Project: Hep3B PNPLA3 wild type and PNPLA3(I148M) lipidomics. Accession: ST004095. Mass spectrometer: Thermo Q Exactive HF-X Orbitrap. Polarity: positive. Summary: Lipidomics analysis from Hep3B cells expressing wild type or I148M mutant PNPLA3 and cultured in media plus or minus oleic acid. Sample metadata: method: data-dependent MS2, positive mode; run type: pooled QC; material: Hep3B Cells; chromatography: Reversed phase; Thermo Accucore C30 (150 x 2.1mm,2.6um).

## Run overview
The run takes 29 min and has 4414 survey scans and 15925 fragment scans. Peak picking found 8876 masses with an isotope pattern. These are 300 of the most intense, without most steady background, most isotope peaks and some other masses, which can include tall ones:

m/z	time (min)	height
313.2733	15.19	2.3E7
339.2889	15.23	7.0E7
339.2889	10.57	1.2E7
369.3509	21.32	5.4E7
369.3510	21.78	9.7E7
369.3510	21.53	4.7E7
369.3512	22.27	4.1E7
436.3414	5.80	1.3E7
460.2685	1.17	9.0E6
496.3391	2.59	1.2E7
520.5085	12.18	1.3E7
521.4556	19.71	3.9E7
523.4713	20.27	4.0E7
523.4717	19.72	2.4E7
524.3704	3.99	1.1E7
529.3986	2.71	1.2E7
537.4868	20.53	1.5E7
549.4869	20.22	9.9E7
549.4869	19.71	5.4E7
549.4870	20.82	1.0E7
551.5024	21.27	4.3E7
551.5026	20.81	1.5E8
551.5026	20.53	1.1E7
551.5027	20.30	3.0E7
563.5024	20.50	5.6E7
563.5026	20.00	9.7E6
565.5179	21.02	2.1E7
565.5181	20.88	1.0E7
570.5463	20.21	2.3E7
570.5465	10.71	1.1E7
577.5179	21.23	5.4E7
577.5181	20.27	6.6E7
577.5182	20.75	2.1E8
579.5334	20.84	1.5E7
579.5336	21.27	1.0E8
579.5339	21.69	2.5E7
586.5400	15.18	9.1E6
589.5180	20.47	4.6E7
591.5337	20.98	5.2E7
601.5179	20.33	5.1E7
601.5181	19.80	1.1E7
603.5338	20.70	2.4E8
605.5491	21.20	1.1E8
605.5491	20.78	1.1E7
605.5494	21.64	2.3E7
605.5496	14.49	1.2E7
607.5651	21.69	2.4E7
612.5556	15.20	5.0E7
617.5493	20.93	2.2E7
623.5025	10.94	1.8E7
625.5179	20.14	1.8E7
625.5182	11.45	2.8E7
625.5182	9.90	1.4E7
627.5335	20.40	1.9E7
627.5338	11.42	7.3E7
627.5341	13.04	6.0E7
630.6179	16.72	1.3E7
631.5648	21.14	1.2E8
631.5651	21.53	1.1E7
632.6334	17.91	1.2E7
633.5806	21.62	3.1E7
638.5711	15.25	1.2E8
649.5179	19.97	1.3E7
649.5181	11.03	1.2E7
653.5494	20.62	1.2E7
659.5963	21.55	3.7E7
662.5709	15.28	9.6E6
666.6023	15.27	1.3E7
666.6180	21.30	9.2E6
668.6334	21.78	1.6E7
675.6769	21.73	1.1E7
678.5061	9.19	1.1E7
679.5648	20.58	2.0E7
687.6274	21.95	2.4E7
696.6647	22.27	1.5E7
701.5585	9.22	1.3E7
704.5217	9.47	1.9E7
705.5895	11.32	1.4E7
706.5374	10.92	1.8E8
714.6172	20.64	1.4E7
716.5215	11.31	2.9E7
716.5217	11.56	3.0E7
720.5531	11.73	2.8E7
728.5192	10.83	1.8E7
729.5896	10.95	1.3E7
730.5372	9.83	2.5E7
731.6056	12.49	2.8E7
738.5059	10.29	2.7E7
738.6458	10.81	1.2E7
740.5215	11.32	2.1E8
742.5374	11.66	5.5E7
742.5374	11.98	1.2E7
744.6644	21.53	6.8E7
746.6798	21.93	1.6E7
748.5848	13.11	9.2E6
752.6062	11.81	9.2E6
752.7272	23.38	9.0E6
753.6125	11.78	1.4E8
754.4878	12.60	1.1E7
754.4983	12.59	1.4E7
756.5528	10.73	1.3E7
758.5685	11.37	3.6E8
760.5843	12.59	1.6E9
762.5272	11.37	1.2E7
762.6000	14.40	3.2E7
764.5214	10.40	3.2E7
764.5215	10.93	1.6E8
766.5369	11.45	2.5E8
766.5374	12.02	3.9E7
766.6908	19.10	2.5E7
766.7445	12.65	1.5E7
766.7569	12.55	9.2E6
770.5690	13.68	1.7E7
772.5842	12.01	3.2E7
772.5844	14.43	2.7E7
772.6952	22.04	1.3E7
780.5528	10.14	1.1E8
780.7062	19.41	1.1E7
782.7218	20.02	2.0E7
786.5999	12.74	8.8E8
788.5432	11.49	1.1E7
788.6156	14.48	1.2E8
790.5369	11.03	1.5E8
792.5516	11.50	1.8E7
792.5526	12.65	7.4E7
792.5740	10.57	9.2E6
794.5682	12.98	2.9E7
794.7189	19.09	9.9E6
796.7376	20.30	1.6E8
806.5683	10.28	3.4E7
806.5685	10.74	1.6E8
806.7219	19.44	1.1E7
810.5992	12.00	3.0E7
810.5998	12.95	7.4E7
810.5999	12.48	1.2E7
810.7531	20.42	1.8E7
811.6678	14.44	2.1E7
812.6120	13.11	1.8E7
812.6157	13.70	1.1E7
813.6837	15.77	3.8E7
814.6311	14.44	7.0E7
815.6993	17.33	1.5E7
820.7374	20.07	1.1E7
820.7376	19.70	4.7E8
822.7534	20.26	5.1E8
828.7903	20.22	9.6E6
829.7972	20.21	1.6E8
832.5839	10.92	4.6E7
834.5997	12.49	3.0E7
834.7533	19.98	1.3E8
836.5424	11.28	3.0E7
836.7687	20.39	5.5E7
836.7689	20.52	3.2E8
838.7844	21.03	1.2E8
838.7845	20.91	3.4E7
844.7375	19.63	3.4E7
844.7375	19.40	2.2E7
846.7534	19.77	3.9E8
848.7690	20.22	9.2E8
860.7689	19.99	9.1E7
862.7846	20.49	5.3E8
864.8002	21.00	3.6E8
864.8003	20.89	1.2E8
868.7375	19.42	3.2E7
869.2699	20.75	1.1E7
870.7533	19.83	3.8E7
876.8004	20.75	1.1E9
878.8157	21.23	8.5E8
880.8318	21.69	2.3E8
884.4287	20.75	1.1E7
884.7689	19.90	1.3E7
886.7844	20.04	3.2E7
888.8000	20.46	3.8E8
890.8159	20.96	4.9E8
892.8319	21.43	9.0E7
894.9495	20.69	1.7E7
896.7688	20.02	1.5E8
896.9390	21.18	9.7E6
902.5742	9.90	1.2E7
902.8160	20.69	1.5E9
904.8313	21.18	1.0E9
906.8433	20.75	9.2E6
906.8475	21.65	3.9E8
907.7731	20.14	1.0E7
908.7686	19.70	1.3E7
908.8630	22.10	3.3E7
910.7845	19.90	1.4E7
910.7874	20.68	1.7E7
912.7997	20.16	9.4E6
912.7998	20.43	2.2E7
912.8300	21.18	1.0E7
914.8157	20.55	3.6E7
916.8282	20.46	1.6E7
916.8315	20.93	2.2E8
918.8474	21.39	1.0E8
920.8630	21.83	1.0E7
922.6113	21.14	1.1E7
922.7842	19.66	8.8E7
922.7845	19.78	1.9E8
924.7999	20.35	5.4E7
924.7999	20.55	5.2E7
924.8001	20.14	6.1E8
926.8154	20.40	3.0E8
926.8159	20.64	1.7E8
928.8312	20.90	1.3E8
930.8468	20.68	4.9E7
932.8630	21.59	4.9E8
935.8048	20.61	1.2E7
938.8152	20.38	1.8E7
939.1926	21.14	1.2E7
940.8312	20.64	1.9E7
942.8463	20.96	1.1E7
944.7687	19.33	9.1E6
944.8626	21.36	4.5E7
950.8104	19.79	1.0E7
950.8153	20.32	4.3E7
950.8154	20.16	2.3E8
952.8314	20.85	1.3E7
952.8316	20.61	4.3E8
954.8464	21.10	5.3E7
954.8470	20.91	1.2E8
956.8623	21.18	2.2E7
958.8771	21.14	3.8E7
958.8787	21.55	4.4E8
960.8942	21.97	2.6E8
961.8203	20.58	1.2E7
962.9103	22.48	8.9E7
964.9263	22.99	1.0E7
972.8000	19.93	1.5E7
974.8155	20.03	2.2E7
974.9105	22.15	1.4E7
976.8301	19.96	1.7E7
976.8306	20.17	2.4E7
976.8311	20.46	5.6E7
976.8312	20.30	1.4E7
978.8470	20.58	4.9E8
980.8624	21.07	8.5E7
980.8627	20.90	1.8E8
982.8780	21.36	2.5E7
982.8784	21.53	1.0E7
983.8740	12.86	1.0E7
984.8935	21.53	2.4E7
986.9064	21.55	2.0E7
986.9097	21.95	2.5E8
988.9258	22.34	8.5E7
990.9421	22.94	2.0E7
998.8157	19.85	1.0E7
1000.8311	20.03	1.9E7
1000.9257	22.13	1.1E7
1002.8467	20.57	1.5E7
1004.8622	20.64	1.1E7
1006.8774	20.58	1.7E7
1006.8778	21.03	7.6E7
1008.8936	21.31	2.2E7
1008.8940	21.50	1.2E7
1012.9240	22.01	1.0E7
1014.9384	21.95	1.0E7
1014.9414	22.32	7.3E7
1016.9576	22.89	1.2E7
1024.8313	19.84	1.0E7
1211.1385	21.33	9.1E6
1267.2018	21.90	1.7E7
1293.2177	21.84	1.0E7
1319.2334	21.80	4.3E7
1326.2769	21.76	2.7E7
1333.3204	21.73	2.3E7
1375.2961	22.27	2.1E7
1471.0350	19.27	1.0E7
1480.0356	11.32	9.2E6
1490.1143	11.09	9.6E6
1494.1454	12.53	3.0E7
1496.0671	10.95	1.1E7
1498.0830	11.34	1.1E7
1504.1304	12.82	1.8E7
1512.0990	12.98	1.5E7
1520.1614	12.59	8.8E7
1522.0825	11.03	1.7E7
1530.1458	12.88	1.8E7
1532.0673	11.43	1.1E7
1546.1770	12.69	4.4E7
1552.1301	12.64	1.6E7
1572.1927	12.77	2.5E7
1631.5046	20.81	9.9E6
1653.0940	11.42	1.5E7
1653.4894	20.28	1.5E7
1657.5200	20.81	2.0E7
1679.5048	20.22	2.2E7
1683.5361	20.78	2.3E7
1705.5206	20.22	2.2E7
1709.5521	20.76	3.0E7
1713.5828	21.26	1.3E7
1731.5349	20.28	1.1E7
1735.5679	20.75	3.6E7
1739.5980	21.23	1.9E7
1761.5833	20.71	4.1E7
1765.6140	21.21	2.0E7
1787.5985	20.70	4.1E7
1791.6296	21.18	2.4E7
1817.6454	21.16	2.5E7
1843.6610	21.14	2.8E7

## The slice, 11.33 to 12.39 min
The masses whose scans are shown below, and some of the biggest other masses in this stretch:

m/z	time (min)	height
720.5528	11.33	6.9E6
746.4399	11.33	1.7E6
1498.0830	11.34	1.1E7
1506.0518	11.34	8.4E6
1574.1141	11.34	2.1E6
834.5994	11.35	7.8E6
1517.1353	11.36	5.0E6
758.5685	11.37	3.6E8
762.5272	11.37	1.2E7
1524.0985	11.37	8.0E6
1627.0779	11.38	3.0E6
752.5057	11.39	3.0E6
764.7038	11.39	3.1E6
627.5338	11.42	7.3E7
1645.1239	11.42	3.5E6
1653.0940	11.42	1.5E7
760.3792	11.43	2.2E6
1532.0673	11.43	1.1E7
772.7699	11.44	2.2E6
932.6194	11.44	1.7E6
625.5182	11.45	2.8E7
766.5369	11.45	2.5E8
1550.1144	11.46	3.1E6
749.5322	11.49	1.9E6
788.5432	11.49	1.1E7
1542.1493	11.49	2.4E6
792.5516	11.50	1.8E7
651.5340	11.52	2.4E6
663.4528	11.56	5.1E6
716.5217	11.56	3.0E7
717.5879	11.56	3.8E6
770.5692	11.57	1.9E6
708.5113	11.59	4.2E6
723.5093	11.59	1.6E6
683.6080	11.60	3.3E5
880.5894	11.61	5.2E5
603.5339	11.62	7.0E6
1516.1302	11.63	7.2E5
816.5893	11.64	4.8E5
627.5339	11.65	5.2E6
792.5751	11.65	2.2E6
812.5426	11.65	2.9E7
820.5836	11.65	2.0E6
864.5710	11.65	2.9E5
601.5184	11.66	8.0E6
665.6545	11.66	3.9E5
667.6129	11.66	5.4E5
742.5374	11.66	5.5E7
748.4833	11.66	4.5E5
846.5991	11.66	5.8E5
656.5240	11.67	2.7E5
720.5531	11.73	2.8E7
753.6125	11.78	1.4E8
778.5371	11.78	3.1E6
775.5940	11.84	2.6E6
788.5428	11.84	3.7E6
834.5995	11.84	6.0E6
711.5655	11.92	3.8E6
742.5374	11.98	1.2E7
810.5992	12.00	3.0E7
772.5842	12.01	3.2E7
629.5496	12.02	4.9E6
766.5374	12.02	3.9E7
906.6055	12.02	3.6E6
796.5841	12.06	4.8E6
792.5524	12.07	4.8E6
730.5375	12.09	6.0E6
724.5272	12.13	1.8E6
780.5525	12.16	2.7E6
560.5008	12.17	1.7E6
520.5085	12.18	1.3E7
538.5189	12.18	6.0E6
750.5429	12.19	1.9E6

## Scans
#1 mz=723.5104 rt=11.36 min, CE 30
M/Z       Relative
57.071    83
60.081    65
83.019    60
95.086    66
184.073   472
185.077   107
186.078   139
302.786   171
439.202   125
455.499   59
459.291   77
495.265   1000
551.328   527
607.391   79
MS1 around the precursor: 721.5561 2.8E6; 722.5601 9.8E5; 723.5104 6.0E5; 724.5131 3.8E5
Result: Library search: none. No formula scored well.

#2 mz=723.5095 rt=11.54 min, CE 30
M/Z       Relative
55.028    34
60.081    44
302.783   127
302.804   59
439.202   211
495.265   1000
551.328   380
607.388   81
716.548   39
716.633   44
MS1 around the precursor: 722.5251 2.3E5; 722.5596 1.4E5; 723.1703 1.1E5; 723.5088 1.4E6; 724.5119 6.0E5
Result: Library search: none. Formula candidates: C38H77O8P2+, score 0.15.

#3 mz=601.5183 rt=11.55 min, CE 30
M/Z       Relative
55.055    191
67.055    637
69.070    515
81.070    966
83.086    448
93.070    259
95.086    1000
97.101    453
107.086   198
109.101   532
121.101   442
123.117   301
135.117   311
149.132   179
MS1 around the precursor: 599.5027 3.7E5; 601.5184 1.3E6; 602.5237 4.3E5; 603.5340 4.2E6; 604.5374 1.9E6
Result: Composition C39H69O4+; not identified further. Estimated probability 0.99. Likely class: Glycerolipids.
Peak formulas, by exact mass: 149.132 = C11H17+; 135.117 = C10H15+; 123.117 = C9H15+; 121.101 = C9H13+; 109.101 = C8H13+; 107.086 = C8H11+; 97.101 = C7H13+; 95.086 = C7H11+; 93.070 = C7H9+; 83.086 = C6H11+; 81.070 = C6H9+; 69.070 = C5H9+; 67.055 = C5H7+; 55.055 = C4H7+

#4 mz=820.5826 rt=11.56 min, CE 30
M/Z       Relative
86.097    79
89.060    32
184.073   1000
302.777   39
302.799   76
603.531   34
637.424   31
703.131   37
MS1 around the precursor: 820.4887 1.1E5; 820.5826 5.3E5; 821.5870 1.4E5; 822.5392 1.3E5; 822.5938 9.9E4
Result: Composition C47H83NO8P+; not identified further. Estimated probability 0.98. Likely class: Glycerophospholipids.
Peak formulas, by exact mass: 184.073 = C5H15NO4P+; 86.097 = C5H12N+

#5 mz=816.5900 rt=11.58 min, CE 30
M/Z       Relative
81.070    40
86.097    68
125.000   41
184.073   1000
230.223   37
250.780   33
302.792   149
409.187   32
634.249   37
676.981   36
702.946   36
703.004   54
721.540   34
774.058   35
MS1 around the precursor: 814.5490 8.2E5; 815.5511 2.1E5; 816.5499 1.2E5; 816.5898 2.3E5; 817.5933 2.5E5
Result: Level 3: PC O-40:8 | C48H82NO7P | [M+H]+.
Peak formulas, by exact mass: 184.073 = C5H15NO4P+; 125.000 = C2H6O4P+; 86.097 = C5H12N+; 81.070 = C6H9+

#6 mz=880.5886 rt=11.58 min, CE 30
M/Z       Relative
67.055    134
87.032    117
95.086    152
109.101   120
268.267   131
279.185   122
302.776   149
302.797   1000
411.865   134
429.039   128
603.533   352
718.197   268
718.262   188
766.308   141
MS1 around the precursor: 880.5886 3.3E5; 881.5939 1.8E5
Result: Level 3: PI 36:2 | C45H83O13P | [M+NH4]+.
Peak formulas, by exact mass: 109.101 = C8H13+; 95.086 = C7H11+; 67.055 = C5H7+

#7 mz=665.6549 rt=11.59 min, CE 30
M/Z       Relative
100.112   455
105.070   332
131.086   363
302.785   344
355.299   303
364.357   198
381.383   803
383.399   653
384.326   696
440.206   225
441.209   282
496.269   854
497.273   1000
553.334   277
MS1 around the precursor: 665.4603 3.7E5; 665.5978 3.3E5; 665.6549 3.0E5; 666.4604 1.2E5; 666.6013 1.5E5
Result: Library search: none. No formula scored well. The spectrum may be mixed.

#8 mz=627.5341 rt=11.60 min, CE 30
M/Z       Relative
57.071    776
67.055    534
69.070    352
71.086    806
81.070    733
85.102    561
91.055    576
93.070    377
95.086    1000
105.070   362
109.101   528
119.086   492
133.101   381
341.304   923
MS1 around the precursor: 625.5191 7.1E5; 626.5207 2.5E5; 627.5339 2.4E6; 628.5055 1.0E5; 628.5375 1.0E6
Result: Tentative composition C41H71O4+. Estimated probability 0.51.
Peak formulas, by exact mass: 133.101 = C10H13+; 119.086 = C9H11+; 109.101 = C8H13+; 105.070 = C8H9+; 95.086 = C7H11+; 93.070 = C7H9+; 91.055 = C7H7+; 85.102 = C6H13+; 81.070 = C6H9+; 71.086 = C5H11+; 69.070 = C5H9+; 67.055 = C5H7+; 57.071 = C4H9+

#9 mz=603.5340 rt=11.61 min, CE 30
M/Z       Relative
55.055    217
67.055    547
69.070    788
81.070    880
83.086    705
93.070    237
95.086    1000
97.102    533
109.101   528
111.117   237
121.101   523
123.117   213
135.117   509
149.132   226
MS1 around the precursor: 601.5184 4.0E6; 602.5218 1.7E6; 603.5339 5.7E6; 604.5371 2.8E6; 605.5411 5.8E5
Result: Composition C39H71O4+; not identified further. Estimated probability 1.00. Likely class: Glycerolipids.
Peak formulas, by exact mass: 149.132 = C11H17+; 135.117 = C10H15+; 123.117 = C9H15+; 121.101 = C9H13+; 111.117 = C8H15+; 109.101 = C8H13+; 97.102 = C7H13+; 95.086 = C7H11+; 93.070 = C7H9+; 83.086 = C6H11+; 81.070 = C6H9+; 69.070 = C5H9+; 67.055 = C5H7+; 55.055 = C4H7+

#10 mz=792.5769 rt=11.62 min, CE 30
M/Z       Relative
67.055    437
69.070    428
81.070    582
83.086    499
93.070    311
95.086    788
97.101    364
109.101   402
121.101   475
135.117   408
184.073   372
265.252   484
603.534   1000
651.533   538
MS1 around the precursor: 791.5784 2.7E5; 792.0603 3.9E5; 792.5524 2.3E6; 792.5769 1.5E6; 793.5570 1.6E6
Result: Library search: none. No formula scored well. The spectrum may be mixed.

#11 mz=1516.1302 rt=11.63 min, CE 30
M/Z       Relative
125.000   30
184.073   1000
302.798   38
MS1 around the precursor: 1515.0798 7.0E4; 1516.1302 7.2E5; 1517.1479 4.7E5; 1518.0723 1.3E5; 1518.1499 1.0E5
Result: Probably PC 34:2, C42H80NO8P, as [2M+H]+. Another ion of the same compound would help confirm this. Estimated probability 0.89.
Peak formulas, by exact mass: 184.073 = C5H15NO4P+

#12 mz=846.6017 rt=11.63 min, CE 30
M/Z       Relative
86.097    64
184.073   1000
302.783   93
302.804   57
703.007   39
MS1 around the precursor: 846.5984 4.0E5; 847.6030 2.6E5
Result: Tentative composition C49H85NO8P+. Estimated probability 0.82.
Peak formulas, by exact mass: 184.073 = C5H15NO4P+; 86.097 = C5H12N+

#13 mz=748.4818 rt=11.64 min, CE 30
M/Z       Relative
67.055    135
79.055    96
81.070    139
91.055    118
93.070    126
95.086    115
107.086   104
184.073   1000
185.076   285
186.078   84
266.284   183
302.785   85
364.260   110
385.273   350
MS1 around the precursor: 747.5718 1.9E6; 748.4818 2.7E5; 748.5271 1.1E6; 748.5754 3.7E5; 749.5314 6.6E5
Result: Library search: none. No formula scored well. The spectrum may be mixed.

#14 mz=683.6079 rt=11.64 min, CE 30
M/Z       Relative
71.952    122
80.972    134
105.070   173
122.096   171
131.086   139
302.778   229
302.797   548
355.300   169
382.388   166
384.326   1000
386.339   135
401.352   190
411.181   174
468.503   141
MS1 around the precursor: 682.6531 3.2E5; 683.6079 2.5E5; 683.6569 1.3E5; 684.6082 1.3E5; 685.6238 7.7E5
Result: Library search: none. No formula scored well.

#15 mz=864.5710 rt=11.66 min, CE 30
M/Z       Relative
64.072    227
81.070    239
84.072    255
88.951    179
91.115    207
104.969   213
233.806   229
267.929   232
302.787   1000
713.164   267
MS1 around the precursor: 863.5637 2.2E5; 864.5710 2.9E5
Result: Tentative composition C46H84NNaO10P+. Another ion of the same compound would help confirm this. Much of the strong signal is not assigned to this ion.

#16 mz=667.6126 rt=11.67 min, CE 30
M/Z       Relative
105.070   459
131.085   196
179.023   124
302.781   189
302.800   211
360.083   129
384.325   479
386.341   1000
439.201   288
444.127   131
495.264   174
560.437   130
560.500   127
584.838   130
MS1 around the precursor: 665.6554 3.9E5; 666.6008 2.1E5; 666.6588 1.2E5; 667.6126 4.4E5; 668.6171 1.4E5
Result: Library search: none. No formula scored well.

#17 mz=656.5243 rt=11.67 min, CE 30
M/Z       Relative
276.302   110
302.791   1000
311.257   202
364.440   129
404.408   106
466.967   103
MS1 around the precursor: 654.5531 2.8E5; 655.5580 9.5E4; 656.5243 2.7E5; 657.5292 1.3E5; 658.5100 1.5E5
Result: Tentative composition C41H70NO5+. Much of the strong signal is not assigned to this ion.

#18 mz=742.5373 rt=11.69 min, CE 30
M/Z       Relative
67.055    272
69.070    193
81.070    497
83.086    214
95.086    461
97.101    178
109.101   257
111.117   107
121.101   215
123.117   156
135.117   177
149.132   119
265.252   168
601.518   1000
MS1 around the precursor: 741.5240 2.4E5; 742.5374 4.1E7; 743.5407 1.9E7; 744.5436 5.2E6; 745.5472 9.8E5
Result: Composition C41H77NO8P+; not identified further. Estimated probability 0.99. Likely class: Glycerophospholipids.
Peak formulas, by exact mass: 149.132 = C11H17+; 135.117 = C10H15+; 123.117 = C9H15+; 121.101 = C9H13+; 111.117 = C8H15+; 109.101 = C8H13+; 97.101 = C7H13+; 95.086 = C7H11+; 83.086 = C6H11+; 81.070 = C6H9+; 69.070 = C5H9+; 67.055 = C5H7+

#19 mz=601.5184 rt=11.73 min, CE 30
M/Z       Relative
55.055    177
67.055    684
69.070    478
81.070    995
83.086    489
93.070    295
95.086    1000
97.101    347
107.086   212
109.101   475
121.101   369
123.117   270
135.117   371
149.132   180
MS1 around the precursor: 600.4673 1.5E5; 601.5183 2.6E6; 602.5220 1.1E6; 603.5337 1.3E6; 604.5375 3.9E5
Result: Composition C39H69O4+; not identified further. Estimated probability 0.99. Likely class: Glycerolipids.
Peak formulas, by exact mass: 149.132 = C11H17+; 135.117 = C10H15+; 123.117 = C9H15+; 121.101 = C9H13+; 109.101 = C8H13+; 107.086 = C8H11+; 97.101 = C7H13+; 95.086 = C7H11+; 93.070 = C7H9+; 83.086 = C6H11+; 81.070 = C6H9+; 69.070 = C5H9+; 67.055 = C5H7+; 55.055 = C4H7+

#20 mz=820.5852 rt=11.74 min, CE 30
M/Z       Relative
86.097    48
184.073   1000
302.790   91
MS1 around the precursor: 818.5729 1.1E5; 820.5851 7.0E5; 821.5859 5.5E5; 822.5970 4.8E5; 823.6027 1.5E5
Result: Composition C47H83NO8P+; not identified further. Estimated probability 0.99. Likely class: Glycerophospholipids.
Peak formulas, by exact mass: 184.073 = C5H15NO4P+; 86.097 = C5H12N+

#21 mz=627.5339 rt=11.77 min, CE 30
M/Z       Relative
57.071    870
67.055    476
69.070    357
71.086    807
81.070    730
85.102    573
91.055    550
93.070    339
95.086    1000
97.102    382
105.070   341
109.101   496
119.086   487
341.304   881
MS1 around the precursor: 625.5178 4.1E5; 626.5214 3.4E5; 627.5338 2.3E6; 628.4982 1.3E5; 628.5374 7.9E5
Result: Tentative composition C41H71O4+. Estimated probability 0.51.
Peak formulas, by exact mass: 119.086 = C9H11+; 109.101 = C8H13+; 105.070 = C8H9+; 97.102 = C7H13+; 95.086 = C7H11+; 93.070 = C7H9+; 91.055 = C7H7+; 85.102 = C6H13+; 81.070 = C6H9+; 71.086 = C5H11+; 69.070 = C5H9+; 67.055 = C5H7+; 57.071 = C4H9+

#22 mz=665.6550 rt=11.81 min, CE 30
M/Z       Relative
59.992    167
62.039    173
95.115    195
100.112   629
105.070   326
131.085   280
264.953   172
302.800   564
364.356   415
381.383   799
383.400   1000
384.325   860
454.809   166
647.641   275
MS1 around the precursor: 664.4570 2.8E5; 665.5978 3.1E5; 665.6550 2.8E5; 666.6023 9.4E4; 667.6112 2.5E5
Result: Tentative composition C42H85N2O3+. This spectrum alone may not be enough to confirm it. The spectrum may be mixed.

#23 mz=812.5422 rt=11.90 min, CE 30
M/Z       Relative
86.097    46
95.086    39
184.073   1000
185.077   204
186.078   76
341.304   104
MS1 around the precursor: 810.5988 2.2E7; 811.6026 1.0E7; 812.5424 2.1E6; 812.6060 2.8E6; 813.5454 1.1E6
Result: [M+H]+ of PS 38:4, C44H78NO10P. Estimated probability 0.93.
Peak formulas, by exact mass: 184.073 = C5H15NO4P+; 86.097 = C5H12N+

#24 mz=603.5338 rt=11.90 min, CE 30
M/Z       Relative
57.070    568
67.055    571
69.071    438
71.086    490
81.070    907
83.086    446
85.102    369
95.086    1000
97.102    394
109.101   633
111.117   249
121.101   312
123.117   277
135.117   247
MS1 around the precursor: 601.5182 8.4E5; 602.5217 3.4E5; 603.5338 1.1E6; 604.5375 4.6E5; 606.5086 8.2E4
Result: Composition C39H71O4+; not identified further. Estimated probability 0.93. Likely class: Glycerolipids.
Peak formulas, by exact mass: 135.117 = C10H15+; 123.117 = C9H15+; 121.101 = C9H13+; 111.117 = C8H15+; 109.101 = C8H13+; 97.102 = C7H13+; 95.086 = C7H11+; 85.102 = C6H13+; 83.086 = C6H11+; 81.070 = C6H9+; 71.086 = C5H11+; 69.071 = C5H9+; 67.055 = C5H7+; 57.070 = C4H9+

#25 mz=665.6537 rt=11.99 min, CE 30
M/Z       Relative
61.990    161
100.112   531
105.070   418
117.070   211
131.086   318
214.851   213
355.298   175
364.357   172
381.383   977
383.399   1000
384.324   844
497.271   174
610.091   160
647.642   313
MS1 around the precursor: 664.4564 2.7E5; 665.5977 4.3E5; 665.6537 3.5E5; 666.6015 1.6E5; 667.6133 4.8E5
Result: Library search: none. No formula scored well. The spectrum may be mixed.

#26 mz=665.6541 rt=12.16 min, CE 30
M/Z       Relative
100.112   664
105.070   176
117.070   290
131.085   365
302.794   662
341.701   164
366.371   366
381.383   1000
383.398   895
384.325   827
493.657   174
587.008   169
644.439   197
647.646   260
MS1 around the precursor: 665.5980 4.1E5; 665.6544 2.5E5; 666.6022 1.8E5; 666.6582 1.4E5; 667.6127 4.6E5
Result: Tentative composition C42H85N2O3+. This spectrum alone may not be enough to confirm it. The spectrum may be mixed.

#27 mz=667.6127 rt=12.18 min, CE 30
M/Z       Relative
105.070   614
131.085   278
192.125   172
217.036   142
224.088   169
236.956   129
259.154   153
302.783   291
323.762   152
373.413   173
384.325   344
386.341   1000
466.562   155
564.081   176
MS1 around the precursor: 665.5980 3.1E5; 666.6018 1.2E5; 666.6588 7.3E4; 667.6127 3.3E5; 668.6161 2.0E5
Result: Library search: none. No formula scored well.

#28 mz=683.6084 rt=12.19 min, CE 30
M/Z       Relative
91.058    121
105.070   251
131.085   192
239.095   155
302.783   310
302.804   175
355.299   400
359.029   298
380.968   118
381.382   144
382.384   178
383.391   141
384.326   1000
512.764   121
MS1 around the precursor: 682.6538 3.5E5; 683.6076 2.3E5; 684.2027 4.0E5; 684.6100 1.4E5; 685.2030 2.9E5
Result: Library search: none. No formula scored well.

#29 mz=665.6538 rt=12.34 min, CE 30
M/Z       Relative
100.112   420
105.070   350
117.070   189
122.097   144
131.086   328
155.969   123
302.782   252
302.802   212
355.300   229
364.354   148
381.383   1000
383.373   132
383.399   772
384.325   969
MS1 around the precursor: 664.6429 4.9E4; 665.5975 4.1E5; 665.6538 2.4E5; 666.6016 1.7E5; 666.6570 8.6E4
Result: Tentative composition C42H85N2O3+. The spectrum may be mixed.

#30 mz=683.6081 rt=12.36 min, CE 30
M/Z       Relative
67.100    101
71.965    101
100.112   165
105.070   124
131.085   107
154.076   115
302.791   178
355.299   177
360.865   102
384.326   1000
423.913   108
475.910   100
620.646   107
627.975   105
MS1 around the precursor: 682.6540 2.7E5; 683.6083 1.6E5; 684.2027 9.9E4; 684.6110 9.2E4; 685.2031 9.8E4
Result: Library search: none. No formula scored well.

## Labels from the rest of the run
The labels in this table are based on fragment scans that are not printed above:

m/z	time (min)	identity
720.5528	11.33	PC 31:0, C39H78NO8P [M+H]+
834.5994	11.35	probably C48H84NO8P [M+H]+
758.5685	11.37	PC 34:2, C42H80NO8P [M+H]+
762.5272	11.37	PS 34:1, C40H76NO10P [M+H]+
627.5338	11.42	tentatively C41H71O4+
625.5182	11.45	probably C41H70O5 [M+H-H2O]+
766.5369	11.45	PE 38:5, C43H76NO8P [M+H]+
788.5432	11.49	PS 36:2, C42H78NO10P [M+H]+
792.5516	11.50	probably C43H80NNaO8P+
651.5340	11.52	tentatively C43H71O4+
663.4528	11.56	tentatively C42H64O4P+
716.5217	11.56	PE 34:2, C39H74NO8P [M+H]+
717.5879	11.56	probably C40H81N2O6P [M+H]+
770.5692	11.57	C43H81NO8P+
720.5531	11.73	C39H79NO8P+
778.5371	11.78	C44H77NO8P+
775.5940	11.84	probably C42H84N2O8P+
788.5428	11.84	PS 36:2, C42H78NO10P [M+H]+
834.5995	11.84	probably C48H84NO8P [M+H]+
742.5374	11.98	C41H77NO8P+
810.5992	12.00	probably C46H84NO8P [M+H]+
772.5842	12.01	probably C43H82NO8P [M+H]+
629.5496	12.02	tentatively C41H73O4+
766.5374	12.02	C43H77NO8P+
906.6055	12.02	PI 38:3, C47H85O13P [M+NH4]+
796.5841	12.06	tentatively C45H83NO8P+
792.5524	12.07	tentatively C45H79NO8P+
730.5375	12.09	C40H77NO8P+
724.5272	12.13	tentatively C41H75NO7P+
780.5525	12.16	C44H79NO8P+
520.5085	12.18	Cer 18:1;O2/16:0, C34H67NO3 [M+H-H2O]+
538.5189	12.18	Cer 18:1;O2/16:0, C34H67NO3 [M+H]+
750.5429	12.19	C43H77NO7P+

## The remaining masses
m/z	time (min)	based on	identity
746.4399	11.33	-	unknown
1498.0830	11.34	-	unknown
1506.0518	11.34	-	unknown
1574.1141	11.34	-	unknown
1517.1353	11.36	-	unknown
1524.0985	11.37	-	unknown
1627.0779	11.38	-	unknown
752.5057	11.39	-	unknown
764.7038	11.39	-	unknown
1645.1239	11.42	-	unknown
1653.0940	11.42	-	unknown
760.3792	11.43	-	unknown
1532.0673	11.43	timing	probably [2M+H]+ of the molecule that gives 766.5369 (PE 38:5)
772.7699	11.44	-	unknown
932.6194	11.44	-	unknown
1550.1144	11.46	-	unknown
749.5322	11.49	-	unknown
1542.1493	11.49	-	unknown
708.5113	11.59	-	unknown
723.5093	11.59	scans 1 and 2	unknown
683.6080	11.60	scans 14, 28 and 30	unknown
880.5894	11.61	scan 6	PI 36:2, C45H83O13P [M+NH4]+
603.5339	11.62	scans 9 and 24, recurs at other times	C39H71O4+ (perhaps background, or a peak's tail)
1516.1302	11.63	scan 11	likely PC 34:2, C42H80NO8P [2M+H]+
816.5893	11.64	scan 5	PC O-40:8, C48H82NO7P [M+H]+
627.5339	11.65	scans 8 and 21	tentatively C41H71O4+
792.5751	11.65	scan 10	unknown
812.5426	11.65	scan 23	PS 38:4, C44H78NO10P [M+H]+
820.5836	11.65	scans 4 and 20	C47H83NO8P+
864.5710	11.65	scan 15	tentatively C46H84NNaO10P+ (the spectrum may be mixed)
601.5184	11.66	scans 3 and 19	C39H69O4+
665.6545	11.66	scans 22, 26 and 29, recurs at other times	tentatively C42H85N2O3+ (the spectrum may be mixed) (perhaps background, or a peak's tail)
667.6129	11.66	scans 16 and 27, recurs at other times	unknown (perhaps background, or a peak's tail)
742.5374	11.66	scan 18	C41H77NO8P+
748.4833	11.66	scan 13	unknown
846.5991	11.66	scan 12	tentatively C49H85NO8P+
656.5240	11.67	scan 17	tentatively C41H70NO5+ (the spectrum may be mixed)
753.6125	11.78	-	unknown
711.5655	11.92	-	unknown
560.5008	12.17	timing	probably [M+Na]+ of the molecule that gives 538.5189 (Cer 18:1;O2/16:0)

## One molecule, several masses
- At 11.45 min, 2 masses probably come from one molecule, PE 38:5 (C43H76NO8P): 766.5369 [M+H]+ and 1532.0673 [2M+H]+.
- At 12.18 min, 2 masses probably come from one molecule, Cer 18:1;O2/16:0 (C34H67NO3): 538.5189 [M+H]+ and 560.5008 [M+Na]+.